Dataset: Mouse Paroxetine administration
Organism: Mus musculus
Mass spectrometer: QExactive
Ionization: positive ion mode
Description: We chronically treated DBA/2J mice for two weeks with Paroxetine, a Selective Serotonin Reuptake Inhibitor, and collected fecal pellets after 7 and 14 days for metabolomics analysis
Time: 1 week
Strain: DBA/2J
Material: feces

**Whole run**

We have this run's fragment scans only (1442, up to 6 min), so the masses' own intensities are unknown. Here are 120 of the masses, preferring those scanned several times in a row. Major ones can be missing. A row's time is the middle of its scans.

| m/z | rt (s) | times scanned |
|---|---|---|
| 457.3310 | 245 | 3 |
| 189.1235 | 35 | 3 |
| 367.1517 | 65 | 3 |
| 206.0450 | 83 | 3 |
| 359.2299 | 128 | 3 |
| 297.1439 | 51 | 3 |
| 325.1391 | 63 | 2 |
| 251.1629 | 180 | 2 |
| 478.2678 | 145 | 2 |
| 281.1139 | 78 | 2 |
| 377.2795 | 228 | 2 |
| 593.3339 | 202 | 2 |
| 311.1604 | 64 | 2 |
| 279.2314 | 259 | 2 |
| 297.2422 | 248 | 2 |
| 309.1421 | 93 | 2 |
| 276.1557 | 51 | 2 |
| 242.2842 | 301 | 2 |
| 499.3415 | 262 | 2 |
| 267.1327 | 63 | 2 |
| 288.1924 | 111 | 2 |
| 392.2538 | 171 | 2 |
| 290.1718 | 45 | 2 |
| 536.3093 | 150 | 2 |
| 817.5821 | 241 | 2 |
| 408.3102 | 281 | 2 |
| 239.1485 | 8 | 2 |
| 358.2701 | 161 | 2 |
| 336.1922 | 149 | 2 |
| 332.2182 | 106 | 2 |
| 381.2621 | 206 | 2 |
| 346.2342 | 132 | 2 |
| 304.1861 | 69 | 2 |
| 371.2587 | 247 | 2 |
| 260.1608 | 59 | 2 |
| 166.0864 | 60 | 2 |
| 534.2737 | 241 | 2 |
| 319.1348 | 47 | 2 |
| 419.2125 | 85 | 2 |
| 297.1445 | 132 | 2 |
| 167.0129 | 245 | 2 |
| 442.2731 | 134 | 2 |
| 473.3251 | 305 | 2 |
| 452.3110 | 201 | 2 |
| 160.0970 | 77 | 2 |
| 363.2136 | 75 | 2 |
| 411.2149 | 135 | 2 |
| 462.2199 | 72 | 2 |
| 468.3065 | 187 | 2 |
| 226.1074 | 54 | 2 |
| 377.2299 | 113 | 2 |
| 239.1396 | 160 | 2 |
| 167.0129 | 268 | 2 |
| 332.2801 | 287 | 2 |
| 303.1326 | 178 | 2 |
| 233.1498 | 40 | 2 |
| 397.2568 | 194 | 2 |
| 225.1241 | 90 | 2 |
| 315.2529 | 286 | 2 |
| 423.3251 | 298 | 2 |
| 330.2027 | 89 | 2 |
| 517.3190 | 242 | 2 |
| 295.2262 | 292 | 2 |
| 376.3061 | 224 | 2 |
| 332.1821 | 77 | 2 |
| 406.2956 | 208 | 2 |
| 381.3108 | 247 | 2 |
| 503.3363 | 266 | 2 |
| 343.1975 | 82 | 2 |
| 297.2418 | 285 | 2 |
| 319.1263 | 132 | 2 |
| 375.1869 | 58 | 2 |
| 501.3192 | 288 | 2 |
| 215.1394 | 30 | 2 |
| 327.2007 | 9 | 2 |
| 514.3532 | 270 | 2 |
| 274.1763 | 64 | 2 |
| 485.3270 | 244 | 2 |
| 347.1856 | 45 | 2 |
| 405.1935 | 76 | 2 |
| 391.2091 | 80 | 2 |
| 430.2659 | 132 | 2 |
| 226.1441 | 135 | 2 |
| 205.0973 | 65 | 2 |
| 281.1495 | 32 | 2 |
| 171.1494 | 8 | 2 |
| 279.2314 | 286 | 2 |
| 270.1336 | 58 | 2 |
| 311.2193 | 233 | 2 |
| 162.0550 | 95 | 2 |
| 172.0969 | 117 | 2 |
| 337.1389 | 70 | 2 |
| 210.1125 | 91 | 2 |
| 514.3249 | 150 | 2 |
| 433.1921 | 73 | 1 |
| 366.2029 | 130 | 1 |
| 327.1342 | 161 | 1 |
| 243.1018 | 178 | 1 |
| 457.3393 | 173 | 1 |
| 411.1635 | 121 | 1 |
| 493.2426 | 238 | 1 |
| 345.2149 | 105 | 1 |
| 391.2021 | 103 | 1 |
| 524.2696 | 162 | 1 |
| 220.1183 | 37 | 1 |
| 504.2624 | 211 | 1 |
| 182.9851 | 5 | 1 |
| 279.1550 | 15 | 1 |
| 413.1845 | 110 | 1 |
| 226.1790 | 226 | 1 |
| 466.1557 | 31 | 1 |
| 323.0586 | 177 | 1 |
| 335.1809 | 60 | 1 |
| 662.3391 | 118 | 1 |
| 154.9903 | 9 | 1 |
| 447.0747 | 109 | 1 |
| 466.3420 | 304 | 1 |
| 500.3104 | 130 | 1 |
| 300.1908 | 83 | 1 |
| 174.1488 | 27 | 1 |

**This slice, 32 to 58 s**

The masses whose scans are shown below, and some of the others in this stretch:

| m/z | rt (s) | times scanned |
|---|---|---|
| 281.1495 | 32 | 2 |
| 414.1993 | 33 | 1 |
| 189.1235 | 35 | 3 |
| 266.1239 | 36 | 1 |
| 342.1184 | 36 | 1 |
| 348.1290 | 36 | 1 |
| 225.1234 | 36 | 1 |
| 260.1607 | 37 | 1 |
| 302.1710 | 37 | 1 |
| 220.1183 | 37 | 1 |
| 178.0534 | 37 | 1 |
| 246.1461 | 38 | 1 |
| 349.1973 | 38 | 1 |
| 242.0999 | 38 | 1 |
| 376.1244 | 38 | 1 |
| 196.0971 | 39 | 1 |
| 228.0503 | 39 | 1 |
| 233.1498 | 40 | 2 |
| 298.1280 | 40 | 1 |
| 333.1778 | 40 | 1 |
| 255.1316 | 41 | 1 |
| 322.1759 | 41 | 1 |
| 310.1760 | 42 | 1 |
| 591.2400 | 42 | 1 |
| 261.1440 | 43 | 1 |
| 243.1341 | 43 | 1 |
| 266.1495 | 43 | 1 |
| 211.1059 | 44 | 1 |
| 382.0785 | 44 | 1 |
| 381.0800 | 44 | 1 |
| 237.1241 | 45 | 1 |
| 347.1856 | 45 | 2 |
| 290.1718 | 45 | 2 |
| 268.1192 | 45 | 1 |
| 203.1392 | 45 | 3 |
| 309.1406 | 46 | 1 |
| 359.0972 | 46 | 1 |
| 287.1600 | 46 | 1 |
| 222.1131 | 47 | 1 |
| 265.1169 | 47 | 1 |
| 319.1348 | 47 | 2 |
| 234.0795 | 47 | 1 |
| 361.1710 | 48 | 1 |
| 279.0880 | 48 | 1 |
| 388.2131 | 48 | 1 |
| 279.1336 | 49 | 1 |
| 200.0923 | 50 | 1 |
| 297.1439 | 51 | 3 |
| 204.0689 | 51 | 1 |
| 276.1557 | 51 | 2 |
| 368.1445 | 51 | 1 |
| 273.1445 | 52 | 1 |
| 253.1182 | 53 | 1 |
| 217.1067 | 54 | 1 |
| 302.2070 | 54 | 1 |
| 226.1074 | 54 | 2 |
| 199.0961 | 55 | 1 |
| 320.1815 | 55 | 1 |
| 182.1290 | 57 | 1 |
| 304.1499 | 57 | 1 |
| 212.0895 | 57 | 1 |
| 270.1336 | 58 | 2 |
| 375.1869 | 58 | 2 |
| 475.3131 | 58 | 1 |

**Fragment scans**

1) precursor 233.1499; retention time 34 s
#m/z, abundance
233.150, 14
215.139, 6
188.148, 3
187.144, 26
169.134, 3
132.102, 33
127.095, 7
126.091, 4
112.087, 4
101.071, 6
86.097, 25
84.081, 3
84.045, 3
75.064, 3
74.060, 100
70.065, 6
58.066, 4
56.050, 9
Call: Ion C10H21N2O4+, likely [M+H]+ of C10H20N2O4; structure open. Confidence 0.97. Likely class: Carboxylic acids and derivatives.
Annotated peaks: 233.150: C10H21N2O4+ precursor | 215.139: C10H19N2O3+ (H2O lost) | 187.144: C9H19N2O2+ (CH2O2 lost) | 132.102: C6H14NO2+ | 126.091: C7H12NO+ | 101.071: C4H9N2O+ | 86.097: C5H12N+ | 74.060: C3H8NO+ | 70.065: C4H8N+ | 56.050: C3H6N+

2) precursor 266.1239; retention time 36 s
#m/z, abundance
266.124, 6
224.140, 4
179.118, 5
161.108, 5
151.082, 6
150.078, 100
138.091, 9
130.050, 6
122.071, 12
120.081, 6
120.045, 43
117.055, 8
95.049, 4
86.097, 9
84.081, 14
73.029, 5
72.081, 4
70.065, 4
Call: Ion C11H16N5O3+, likely [M+H]+ of C11H15N5O3; structure open. Confidence 0.94.
Annotated peaks: 266.124: C11H16N5O3+ precursor | 179.118: C10H15N2O+ (CHN3O2 lost) | 161.108: C10H13N2+ | 150.078: C6H8N5+ | 138.091: C8H12NO+ | 130.050: C5H8NO3+ | 122.071: C6H8N3+ | 120.081: C8H10N+ | 120.045: C7H6NO+ | 117.055: C5H9O3+ | 86.097: C5H12N+ | 84.081: C5H10N+ | 73.029: C3H5O2+ | 72.081: C4H10N+

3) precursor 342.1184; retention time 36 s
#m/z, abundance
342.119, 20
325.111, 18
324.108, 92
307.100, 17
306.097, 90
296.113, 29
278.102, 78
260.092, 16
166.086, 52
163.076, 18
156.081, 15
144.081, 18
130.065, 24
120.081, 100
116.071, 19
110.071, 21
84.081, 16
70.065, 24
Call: Ion C15H20NO8+, likely [M+H]+ of C15H19NO8; structure open. Confidence 0.99.
Chance of each structure for C15H19NO8 [M+H]+: 0.15 O=C(O)C(Cc1ccccc1)NC(=O)C1OC(O)C(O)C(O)C1O (in silico) | 0.05 O=C(O)C(Cc1ccccc1)NCC(=O)C(O)C(O)C(O)C(=O)O | 0.80 none of these
Annotated peaks: 342.119: C15H20NO8+ precursor | 324.108: C15H18NO7+ (H2O lost) | 306.097: C15H16NO6+ (2 H2O lost) | 296.113: C14H18NO6+ (CH2O2 lost) | 278.102: C14H16NO5+ (CH2O2 + H2O lost) | 260.092: C14H14NO4+ | 166.086: C9H12NO2+ | 163.076: C10H11O2+ | 156.081: C11H10N+ | 144.081: C10H10N+ | 130.065: C9H8N+ | 120.081: C8H10N+ | 116.071: C5H10NO2+ | 84.081: C5H10N+ | 70.065: C4H8N+

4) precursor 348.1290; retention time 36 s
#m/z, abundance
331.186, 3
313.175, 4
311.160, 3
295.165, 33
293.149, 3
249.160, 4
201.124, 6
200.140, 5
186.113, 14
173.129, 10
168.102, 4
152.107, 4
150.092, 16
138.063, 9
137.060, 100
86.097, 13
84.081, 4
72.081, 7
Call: Best ion formula, uncertain: C14H22NO9+. Confidence 0.55.
Annotated peaks: 186.113: C9H16NO3+ | 152.107: C9H14NO+ | 150.092: C9H12NO+ | 137.060: C8H9O2+

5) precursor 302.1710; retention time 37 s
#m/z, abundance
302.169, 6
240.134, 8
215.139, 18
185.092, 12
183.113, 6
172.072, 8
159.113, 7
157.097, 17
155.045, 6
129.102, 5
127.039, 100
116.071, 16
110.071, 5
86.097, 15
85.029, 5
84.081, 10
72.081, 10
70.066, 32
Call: Ion C13H24N3O5+, likely [M+H]+ of C13H23N3O5; structure open. Confidence 0.92.
Chance of each structure for C13H23N3O5 [M+H]+: 0.45 Ser-Pro-Val, CC(C)C(NC(=O)C1CCCN1C(=O)C(N)CO)C(=O)O | 0.55 none of these
Annotated peaks: 302.169: C13H24N3O5+ precursor | 240.134: C11H18N3O3+ (C2H6O2 lost) | 215.139: C10H19N2O3+ (C3H5NO2 lost) | 185.092: C8H13N2O3+ | 183.113: C9H15N2O2+ | 172.072: C6H10N3O3+ | 159.113: C7H15N2O2+ | 157.097: C7H13N2O2+ | 155.045: C6H7N2O3+ | 129.102: C6H13N2O+ | 127.039: C6H7O3+ | 116.071: C5H10NO2+ | 110.071: C5H8N3+ | 86.097: C5H12N+ | 85.029: C4H5O2+ | 84.081: C5H10N+ | 72.081: C4H10N+ | 70.066: C4H8N+

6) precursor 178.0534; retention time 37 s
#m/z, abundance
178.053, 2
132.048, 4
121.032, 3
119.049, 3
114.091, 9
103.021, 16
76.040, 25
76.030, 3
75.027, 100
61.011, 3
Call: Ion C6H12NO3S+, likely [M+H]+ of C6H11NO3S; structure open. Confidence 0.99. Likely class: Carboxylic acids and derivatives.
Chance of each structure for C6H11NO3S [M+H]+: 0.20 2-(3-methylsulfanylpropanoylamino)acetic acid, CSCCC(=O)NCC(=O)O (in silico) | 0.80 none of these
Annotated peaks: 178.053: C6H12NO3S+ precursor | 132.048: C5H10NOS+ (CH2O2 lost) | 114.091: C6H12NO+ (O2S lost) | 103.021: C4H7OS+ (C2H5NO2 lost) | 76.040: C2H6NO2+ | 75.027: C3H7S+

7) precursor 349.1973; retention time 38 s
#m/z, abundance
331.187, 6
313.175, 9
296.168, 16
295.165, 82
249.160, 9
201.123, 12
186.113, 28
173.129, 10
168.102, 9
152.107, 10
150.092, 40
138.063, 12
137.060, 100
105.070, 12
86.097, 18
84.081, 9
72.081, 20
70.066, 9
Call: Ion C15H29N2O7+, likely [M+H]+ of C15H28N2O7; structure open. Confidence 0.91.
Annotated peaks: 331.187: C15H27N2O6+ (H2O lost) | 313.175: C15H25N2O5+ (2 H2O lost) | 295.165: C15H23N2O4+ (3 H2O lost) | 249.160: C14H21N2O2+ | 201.123: C9H17N2O3+ | 186.113: C9H16NO3+ | 173.129: C8H17N2O2+ | 168.102: C9H14NO2+ | 152.107: C9H14NO+ | 150.092: C9H12NO+ | 137.060: C8H9O2+ | 105.070: C8H9+ | 86.097: C5H12N+ | 84.081: C5H10N+ | 72.081: C4H10N+ | 70.066: C4H8N+

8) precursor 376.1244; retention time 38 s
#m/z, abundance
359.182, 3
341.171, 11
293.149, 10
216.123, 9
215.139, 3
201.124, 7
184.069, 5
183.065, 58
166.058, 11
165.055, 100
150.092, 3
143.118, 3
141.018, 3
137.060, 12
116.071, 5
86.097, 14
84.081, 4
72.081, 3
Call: Ion C15H22NO10+, likely [M+NH4]+ of C15H18O10; structure open. Confidence 0.97.
Annotated peaks: 216.123: C10H18NO4+ | 183.065: C9H11O4+ | 165.055: C9H9O3+ | 137.060: C8H9O2+

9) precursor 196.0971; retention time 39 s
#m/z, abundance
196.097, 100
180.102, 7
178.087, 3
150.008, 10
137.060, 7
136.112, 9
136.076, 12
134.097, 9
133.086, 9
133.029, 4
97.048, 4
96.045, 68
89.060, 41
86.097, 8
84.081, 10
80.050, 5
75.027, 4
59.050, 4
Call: The ion is C10H14NO3+. Confidence 0.92.
Annotated peaks: 196.097: C10H14NO3+ precursor | 178.087: C10H12NO2+ (H2O lost) | 137.060: C8H9O2+ (C2H5NO lost) | 136.076: C8H10NO+ (C2H4O2 lost) | 134.097: C9H12N+ (CH2O3 lost) | 133.029: C8H5O2+ | 96.045: C5H6NO+ | 89.060: C4H9O2+ | 84.081: C5H10N+ | 80.050: C5H6N+ | 59.050: C3H7O+

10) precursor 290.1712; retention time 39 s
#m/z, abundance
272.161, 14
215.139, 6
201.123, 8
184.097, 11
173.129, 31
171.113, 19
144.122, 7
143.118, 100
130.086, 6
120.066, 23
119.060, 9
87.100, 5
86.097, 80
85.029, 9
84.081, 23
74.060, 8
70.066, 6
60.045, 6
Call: Ion C12H24N3O5+, likely [M+H]+ of C12H23N3O5; structure open. Confidence 0.95.
Chance of each structure for C12H23N3O5 [M+H]+: 0.08 Leu-Ser-Ala, CC(C)CC(N)C(=O)NC(CO)C(=O)NC(C)C(=O)O | 0.07 Ser-Leu-Ala, CC(C)CC(NC(=O)C(N)CO)C(=O)NC(C)C(=O)O | 0.06 Gly-Leu-Thr, CC(C)CC(NC(=O)CN)C(=O)NC(C(=O)O)C(C)O | 0.79 none of these
Annotated peaks: 272.161: C12H22N3O4+ (H2O lost) | 215.139: C10H19N2O3+ (C2H5NO2 lost) | 201.123: C9H17N2O3+ (C3H7NO2 lost) | 184.097: C9H14NO3+ | 173.129: C8H17N2O2+ | 171.113: C8H15N2O2+ | 143.118: C7H15N2O+ | 130.086: C6H12NO2+ | 120.066: C4H10NO3+ | 119.060: C7H7N2+ | 86.097: C5H12N+ | 85.029: C4H5O2+ | 84.081: C5H10N+ | 74.060: C3H8NO+ | 70.066: C4H8N+ | 60.045: C2H6NO+

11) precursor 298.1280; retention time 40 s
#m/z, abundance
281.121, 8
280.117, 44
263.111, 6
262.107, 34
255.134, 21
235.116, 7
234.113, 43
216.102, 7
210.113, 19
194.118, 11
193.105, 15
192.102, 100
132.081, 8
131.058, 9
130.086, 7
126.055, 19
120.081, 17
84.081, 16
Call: Ion C14H20NO6+, likely [M+H]+ of C14H19NO6; structure open. Confidence 0.89. Likely class: Carboxylic acids and derivatives.
Chance of each structure for C14H19NO6 [M+H]+: 0.22 O=C(O)C(Cc1ccccc1)NCC(=O)C(O)C(O)CO | 0.18 O=C(O)C(Cc1ccccc1)NCC1(O)OCC(O)C1O | 0.03 O=CC(NC(Cc1ccccc1)C(=O)O)C(O)C(O)CO (in silico) | 0.57 none of these
Annotated peaks: 280.117: C14H18NO5+ (H2O lost) | 262.107: C14H16NO4+ (2 H2O lost) | 234.113: C13H16NO3+ (CH2O2 + H2O lost) | 216.102: C13H14NO2+ | 210.113: C11H16NO3+ (C3H4O3 lost) | 194.118: C11H16NO2+ | 192.102: C11H14NO2+ | 132.081: C9H10N+ | 130.086: C6H12NO2+ | 126.055: C6H8NO2+ | 120.081: C8H10N+ | 84.081: C5H10N+

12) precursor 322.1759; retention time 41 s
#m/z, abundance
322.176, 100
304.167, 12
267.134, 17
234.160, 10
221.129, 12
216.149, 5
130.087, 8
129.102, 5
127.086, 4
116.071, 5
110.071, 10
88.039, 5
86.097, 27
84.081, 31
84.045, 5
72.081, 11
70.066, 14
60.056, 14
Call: Ion C16H24N3O4+, likely [M+H]+ of C16H23N3O4; structure open. Confidence 0.71.
Annotated peaks: 322.176: C16H24N3O4+ precursor | 304.167: C16H22N3O3+ (H2O lost) | 267.134: C13H19N2O4+ (C3H5N lost) | 234.160: C13H20N3O+ (C3H4O3 lost) | 221.129: C12H17N2O2+ | 216.149: C13H18N3+ | 130.087: C6H12NO2+ | 129.102: C6H13N2O+ | 127.086: C6H11N2O+ | 116.071: C5H10NO2+ | 110.071: C5H8N3+ | 88.039: C3H6NO2+ | 86.097: C5H12N+ | 84.081: C5H10N+ | 84.045: C4H6NO+ | 72.081: C4H10N+ | 70.066: C4H8N+

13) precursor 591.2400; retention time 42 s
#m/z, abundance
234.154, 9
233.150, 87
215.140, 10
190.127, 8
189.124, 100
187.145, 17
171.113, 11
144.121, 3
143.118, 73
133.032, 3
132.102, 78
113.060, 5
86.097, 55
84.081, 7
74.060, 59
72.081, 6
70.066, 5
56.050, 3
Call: Small ions: 86.097 C5H12N+, 84.081 C5H10N+, 74.060 C3H8NO+, 72.081 C4H10N+, 70.066 C4H8N+.

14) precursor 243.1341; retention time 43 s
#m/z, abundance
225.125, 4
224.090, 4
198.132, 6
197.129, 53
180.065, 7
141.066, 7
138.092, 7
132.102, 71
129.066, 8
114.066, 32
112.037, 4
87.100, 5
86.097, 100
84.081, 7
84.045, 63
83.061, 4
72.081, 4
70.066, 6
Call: The ion is C11H19N2O4+. Confidence 1.00.
Annotated peaks: 197.129: C10H17N2O2+ (CH2O2 lost) | 180.065: C9H10NO3+ | 141.066: C6H9N2O2+ | 138.092: C8H12NO+ | 132.102: C6H14NO2+ | 129.066: C5H9N2O2+ | 86.097: C5H12N+ | 84.081: C5H10N+ | 84.045: C4H6NO+ | 83.061: C4H7N2+ | 70.066: C4H8N+

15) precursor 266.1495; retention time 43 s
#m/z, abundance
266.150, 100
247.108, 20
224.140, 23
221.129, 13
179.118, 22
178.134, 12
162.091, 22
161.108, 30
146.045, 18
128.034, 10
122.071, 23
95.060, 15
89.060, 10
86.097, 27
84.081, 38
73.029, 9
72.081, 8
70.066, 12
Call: Mass differences fit C2H2O to 224.140, CH3NO to 221.129. Small ions: 161.108 C10H13N2+, 128.034 C5H6NO3+, 95.060 C5H7N2+, 89.060 C4H9O2+, 86.097 C5H12N+, 84.081 C5H10N+, 73.029 C3H5O2+, 72.081 C4H10N+, 70.066 C4H8N+. Tentative formulas, best first: C13H20N3O3+, score 0.43.

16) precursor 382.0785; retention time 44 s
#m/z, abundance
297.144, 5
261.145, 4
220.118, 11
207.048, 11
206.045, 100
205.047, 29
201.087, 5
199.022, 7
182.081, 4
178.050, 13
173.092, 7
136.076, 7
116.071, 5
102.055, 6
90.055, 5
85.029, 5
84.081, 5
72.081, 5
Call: Mass differences fit C6H8O6 to 206.045. Small ions: 102.055 C4H8NO2+, 85.029 C4H5O2+, 72.081 C4H10N+.

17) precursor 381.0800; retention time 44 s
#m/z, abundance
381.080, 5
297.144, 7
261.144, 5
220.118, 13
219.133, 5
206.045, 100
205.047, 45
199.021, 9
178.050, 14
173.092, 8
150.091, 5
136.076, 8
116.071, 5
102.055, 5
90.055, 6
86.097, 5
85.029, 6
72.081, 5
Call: The ion is C15H18NaO10+. This ion alone may not settle the call. Some main peaks are unassigned, so the spectrum may be mixed.

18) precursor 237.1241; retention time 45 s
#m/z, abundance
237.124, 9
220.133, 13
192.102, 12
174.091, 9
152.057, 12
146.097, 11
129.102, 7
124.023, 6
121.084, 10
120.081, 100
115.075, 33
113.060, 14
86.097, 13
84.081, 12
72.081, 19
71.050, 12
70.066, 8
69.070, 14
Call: Ion C12H17N2O3+, likely [M+H]+ of C12H16N2O3; structure open. Confidence 0.88.
Annotated peaks: 237.124: C12H17N2O3+ precursor | 192.102: C11H14NO2+ (CH3NO lost) | 174.091: C11H12NO+ (CH5NO2 lost) | 146.097: C10H12N+ (C2H5NO3 lost) | 129.102: C6H13N2O+ | 120.081: C8H10N+ | 115.075: C6H11O2+ | 113.060: C6H9O2+ | 86.097: C5H12N+ | 84.081: C5H10N+ | 72.081: C4H10N+ | 71.050: C4H7O+ | 70.066: C4H8N+ | 69.070: C5H9+

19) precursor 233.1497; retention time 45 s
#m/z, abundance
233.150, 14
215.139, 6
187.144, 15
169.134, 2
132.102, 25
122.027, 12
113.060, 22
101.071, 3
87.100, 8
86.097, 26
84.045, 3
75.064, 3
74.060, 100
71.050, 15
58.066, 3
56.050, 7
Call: The ion is C10H21N2O4+. Confidence 1.00. Likely class: Carboxylic acids and derivatives.
Annotated peaks: 233.150: C10H21N2O4+ precursor | 215.139: C10H19N2O3+ (H2O lost) | 187.144: C9H19N2O2+ (CH2O2 lost) | 132.102: C6H14NO2+ | 113.060: C6H9O2+ | 86.097: C5H12N+ | 74.060: C3H8NO+ | 71.050: C4H7O+ | 56.050: C3H6N+

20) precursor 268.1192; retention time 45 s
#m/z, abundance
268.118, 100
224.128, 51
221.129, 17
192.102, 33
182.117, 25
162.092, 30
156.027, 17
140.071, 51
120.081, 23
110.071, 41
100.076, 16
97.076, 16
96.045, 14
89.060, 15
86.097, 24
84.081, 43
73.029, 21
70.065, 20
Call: Small ions: 120.081 C8H10N+, 100.076 C5H10NO+, 97.076 C5H9N2+, 96.045 C5H6NO+, 89.060 C4H9O2+, 86.097 C5H12N+, 84.081 C5H10N+, 73.029 C3H5O2+, 70.065 C4H8N+.

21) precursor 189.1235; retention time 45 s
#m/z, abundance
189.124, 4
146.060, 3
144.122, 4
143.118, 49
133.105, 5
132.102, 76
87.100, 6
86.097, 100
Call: The ion is C8H17N2O3+. Confidence 1.00.
Annotated peaks: 189.124: C8H17N2O3+ precursor | 143.118: C7H15N2O+ (CH2O2 lost) | 132.102: C6H14NO2+ (C2H3NO lost) | 86.097: C5H12N+

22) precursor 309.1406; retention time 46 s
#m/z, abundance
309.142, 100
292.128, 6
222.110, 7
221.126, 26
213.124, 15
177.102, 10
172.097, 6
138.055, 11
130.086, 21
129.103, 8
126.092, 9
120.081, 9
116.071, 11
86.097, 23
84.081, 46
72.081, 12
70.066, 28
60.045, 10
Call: Ion C13H22N2NaO5+, likely [M+Na]+ of C13H22N2O5; structure open. Confidence 0.82. Likely class: Carboxylic acids and derivatives. This ion alone may not settle the call.
Annotated peaks: 309.142: C13H22N2NaO5+ precursor | 222.110: C10H17NNaO3+ (C3H5NO2 lost) | 221.126: C10H18N2NaO2+ (C3H4O3 lost) | 213.124: C10H17N2O3+ (C3H5NaO2 lost) | 177.102: C10H13N2O+ | 172.097: C8H14NO3+ | 138.055: C7H8NO2+ | 130.086: C6H12NO2+ | 129.103: C6H13N2O+ | 126.092: C7H12NO+ | 120.081: C8H10N+ | 116.071: C5H10NO2+ | 86.097: C5H12N+ | 84.081: C5H10N+ | 72.081: C4H10N+ | 70.066: C4H8N+ | 60.045: C2H6NO+

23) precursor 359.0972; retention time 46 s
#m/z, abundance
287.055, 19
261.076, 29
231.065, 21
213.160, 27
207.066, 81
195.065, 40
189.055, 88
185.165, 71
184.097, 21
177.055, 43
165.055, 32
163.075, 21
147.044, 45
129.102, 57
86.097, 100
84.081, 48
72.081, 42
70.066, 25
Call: Small ions: 86.097 C5H12N+, 84.081 C5H10N+, 72.081 C4H10N+, 70.066 C4H8N+.

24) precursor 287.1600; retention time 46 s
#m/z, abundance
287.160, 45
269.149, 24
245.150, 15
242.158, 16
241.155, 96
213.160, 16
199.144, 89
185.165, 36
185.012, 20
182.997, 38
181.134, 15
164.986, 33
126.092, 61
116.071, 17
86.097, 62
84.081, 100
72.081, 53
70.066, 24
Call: Appears at about the same time as scan 22, and together they fit one molecule, C13H22N2O5, as [M+Na]+ there and [M+H]+ here. That would make the ion C13H23N2O5+.
Annotated peaks: 287.160: C13H23N2O5+ precursor | 269.149: C13H21N2O4+ (H2O lost) | 245.150: C11H21N2O4+ (C2H2O lost) | 241.155: C12H21N2O3+ (CH2O2 lost) | 213.160: C11H21N2O2+ (C2H2O3 lost) | 199.144: C10H19N2O2+ (C3H4O3 lost) | 185.165: C10H21N2O+ | 181.134: C10H17N2O+ | 126.092: C7H12NO+ | 116.071: C5H10NO2+ | 86.097: C5H12N+ | 84.081: C5H10N+ | 72.081: C4H10N+ | 70.066: C4H8N+

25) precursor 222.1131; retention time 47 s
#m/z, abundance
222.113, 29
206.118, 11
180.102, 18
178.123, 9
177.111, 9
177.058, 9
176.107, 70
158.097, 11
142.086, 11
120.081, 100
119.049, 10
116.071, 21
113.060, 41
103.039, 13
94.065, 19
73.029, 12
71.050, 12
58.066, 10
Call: Ion C12H16NO3+, likely [M+H]+ of C12H15NO3; structure open. Confidence 0.90.
Chance of each structure for C12H15NO3 [M+H]+: 0.07 3-phenyl-2-(propanoylamino)propanoic acid, CCC(=O)NC(Cc1ccccc1)C(=O)O | 0.04 2-(2-oxopropylamino)-3-phenylpropanoic acid, CC(=O)CNC(Cc1ccccc1)C(=O)O | 0.89 none of these
Annotated peaks: 222.113: C12H16NO3+ precursor | 180.102: C10H14NO2+ (C2H2O lost) | 178.123: C11H16NO+ (CO2 lost) | 176.107: C11H14NO+ (CH2O2 lost) | 158.097: C11H12N+ (CH2O2 + H2O lost) | 142.086: C7H12NO2+ (C5H4O lost) | 120.081: C8H10N+ | 119.049: C8H7O+ | 116.071: C5H10NO2+ | 113.060: C6H9O2+ | 103.039: C4H7O3+ | 94.065: C6H8N+ | 73.029: C3H5O2+ | 71.050: C4H7O+ | 58.066: C3H8N+

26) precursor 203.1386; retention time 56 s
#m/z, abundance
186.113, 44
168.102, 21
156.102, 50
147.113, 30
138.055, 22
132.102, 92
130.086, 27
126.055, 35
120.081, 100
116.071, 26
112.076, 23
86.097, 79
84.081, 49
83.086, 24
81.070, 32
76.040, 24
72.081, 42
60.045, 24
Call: The ion is C9H19N2O3+. Confidence 0.92.
Annotated peaks: 186.113: C9H16NO3+ (NH3 lost) | 168.102: C9H14NO2+ (H2O + NH3 lost) | 156.102: C8H14NO2+ (CH5NO lost) | 147.113: C6H15N2O2+ (C3H4O lost) | 132.102: C6H14NO2+ (C3H5NO lost) | 130.086: C6H12NO2+ (C3H7NO lost) | 126.055: C6H8NO2+ | 120.081: C8H10N+ | 116.071: C5H10NO2+ (C4H9NO lost) | 112.076: C6H10NO+ (C3H9NO2 lost) | 86.097: C5H12N+ | 84.081: C5H10N+ | 83.086: C6H11+ | 81.070: C6H9+ | 76.040: C2H6NO2+ | 72.081: C4H10N+ | 60.045: C2H6NO+

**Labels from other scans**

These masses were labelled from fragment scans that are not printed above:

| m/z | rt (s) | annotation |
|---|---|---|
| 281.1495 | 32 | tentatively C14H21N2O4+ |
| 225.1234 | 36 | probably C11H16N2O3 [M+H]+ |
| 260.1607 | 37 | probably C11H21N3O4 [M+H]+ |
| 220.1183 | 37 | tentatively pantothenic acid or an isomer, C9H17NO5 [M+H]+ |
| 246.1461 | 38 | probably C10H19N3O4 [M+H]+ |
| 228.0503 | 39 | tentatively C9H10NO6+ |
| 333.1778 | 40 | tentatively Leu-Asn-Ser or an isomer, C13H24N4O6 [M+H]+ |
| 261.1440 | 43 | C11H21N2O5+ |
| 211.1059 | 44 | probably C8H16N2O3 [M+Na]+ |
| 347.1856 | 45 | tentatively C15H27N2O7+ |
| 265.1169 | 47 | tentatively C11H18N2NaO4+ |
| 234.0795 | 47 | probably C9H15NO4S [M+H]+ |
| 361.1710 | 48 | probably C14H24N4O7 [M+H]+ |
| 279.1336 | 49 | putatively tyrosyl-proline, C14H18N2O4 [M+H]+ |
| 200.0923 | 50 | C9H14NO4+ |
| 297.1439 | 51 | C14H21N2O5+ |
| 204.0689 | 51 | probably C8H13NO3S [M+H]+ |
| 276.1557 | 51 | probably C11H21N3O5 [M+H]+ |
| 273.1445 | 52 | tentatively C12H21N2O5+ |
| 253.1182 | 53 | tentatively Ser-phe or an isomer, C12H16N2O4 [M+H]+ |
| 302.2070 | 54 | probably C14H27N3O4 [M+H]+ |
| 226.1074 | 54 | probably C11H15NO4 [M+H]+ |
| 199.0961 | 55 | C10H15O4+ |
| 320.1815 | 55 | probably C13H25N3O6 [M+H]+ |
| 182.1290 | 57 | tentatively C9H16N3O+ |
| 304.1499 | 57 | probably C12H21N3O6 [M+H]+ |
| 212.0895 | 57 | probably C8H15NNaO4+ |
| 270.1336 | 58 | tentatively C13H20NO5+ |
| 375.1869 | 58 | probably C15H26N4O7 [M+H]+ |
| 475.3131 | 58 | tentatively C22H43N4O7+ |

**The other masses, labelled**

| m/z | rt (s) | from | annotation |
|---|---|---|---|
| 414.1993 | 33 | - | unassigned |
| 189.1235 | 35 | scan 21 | C8H17N2O3+ |
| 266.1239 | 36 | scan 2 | probably C11H15N5O3 [M+H]+ |
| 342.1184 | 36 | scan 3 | probably C15H19NO8 [M+H]+ |
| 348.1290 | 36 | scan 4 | tentatively C14H22NO9+ |
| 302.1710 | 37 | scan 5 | probably C13H23N3O5 [M+H]+ |
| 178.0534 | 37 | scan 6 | probably C6H11NO3S [M+H]+ |
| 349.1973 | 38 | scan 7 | probably C15H28N2O7 [M+H]+ |
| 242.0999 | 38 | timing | probably [M+Na]+ of the molecule that gives 220.1183 (tentatively pantothenic acid or an isomer) |
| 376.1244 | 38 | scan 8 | probably C15H18O10 [M+NH4]+ |
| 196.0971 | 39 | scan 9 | C10H14NO3+ |
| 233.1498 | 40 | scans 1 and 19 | probably C10H20N2O4 [M+H]+ |
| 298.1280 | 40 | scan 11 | probably C14H19NO6 [M+H]+ |
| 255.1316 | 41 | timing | probably [M+Na]+ of the molecule that gives 233.1498 (C10H20N2O4) |
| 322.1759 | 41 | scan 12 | probably C16H23N3O4 [M+H]+ |
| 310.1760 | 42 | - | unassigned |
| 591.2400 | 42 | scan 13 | unassigned |
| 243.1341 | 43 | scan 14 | C11H19N2O4+ |
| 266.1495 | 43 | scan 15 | unassigned |
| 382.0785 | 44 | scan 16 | unassigned |
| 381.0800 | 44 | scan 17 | probably C15H18NaO10+ (the spectrum may be mixed) |
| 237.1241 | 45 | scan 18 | probably C12H16N2O3 [M+H]+ |
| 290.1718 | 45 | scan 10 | probably C12H23N3O5 [M+H]+ |
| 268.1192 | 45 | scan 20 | unassigned |
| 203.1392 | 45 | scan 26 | C9H19N2O3+ |
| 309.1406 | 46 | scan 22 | probably C13H22N2O5 [M+Na]+ |
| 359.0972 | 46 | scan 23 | unassigned |
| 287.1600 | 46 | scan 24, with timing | probably [M+H]+ of the molecule that gives 309.1406 (C13H22N2O5) |
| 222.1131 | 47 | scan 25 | probably C12H15NO3 [M+H]+ |
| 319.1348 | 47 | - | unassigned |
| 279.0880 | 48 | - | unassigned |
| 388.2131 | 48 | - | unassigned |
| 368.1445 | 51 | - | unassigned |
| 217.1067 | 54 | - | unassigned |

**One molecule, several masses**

- At 37 s, 2 masses probably come from one molecule, tentatively pantothenic acid or an isomer (C9H17NO5): 220.1183 [M+H]+ and 242.0999 [M+Na]+.
- At 40 s, 2 masses probably come from one molecule, C10H20N2O4: 233.1498 [M+H]+ and 255.1316 [M+Na]+.
- At 46 s, 2 masses probably come from one molecule, C13H22N2O5: 309.1406 [M+Na]+ and 287.1600 [M+H]+.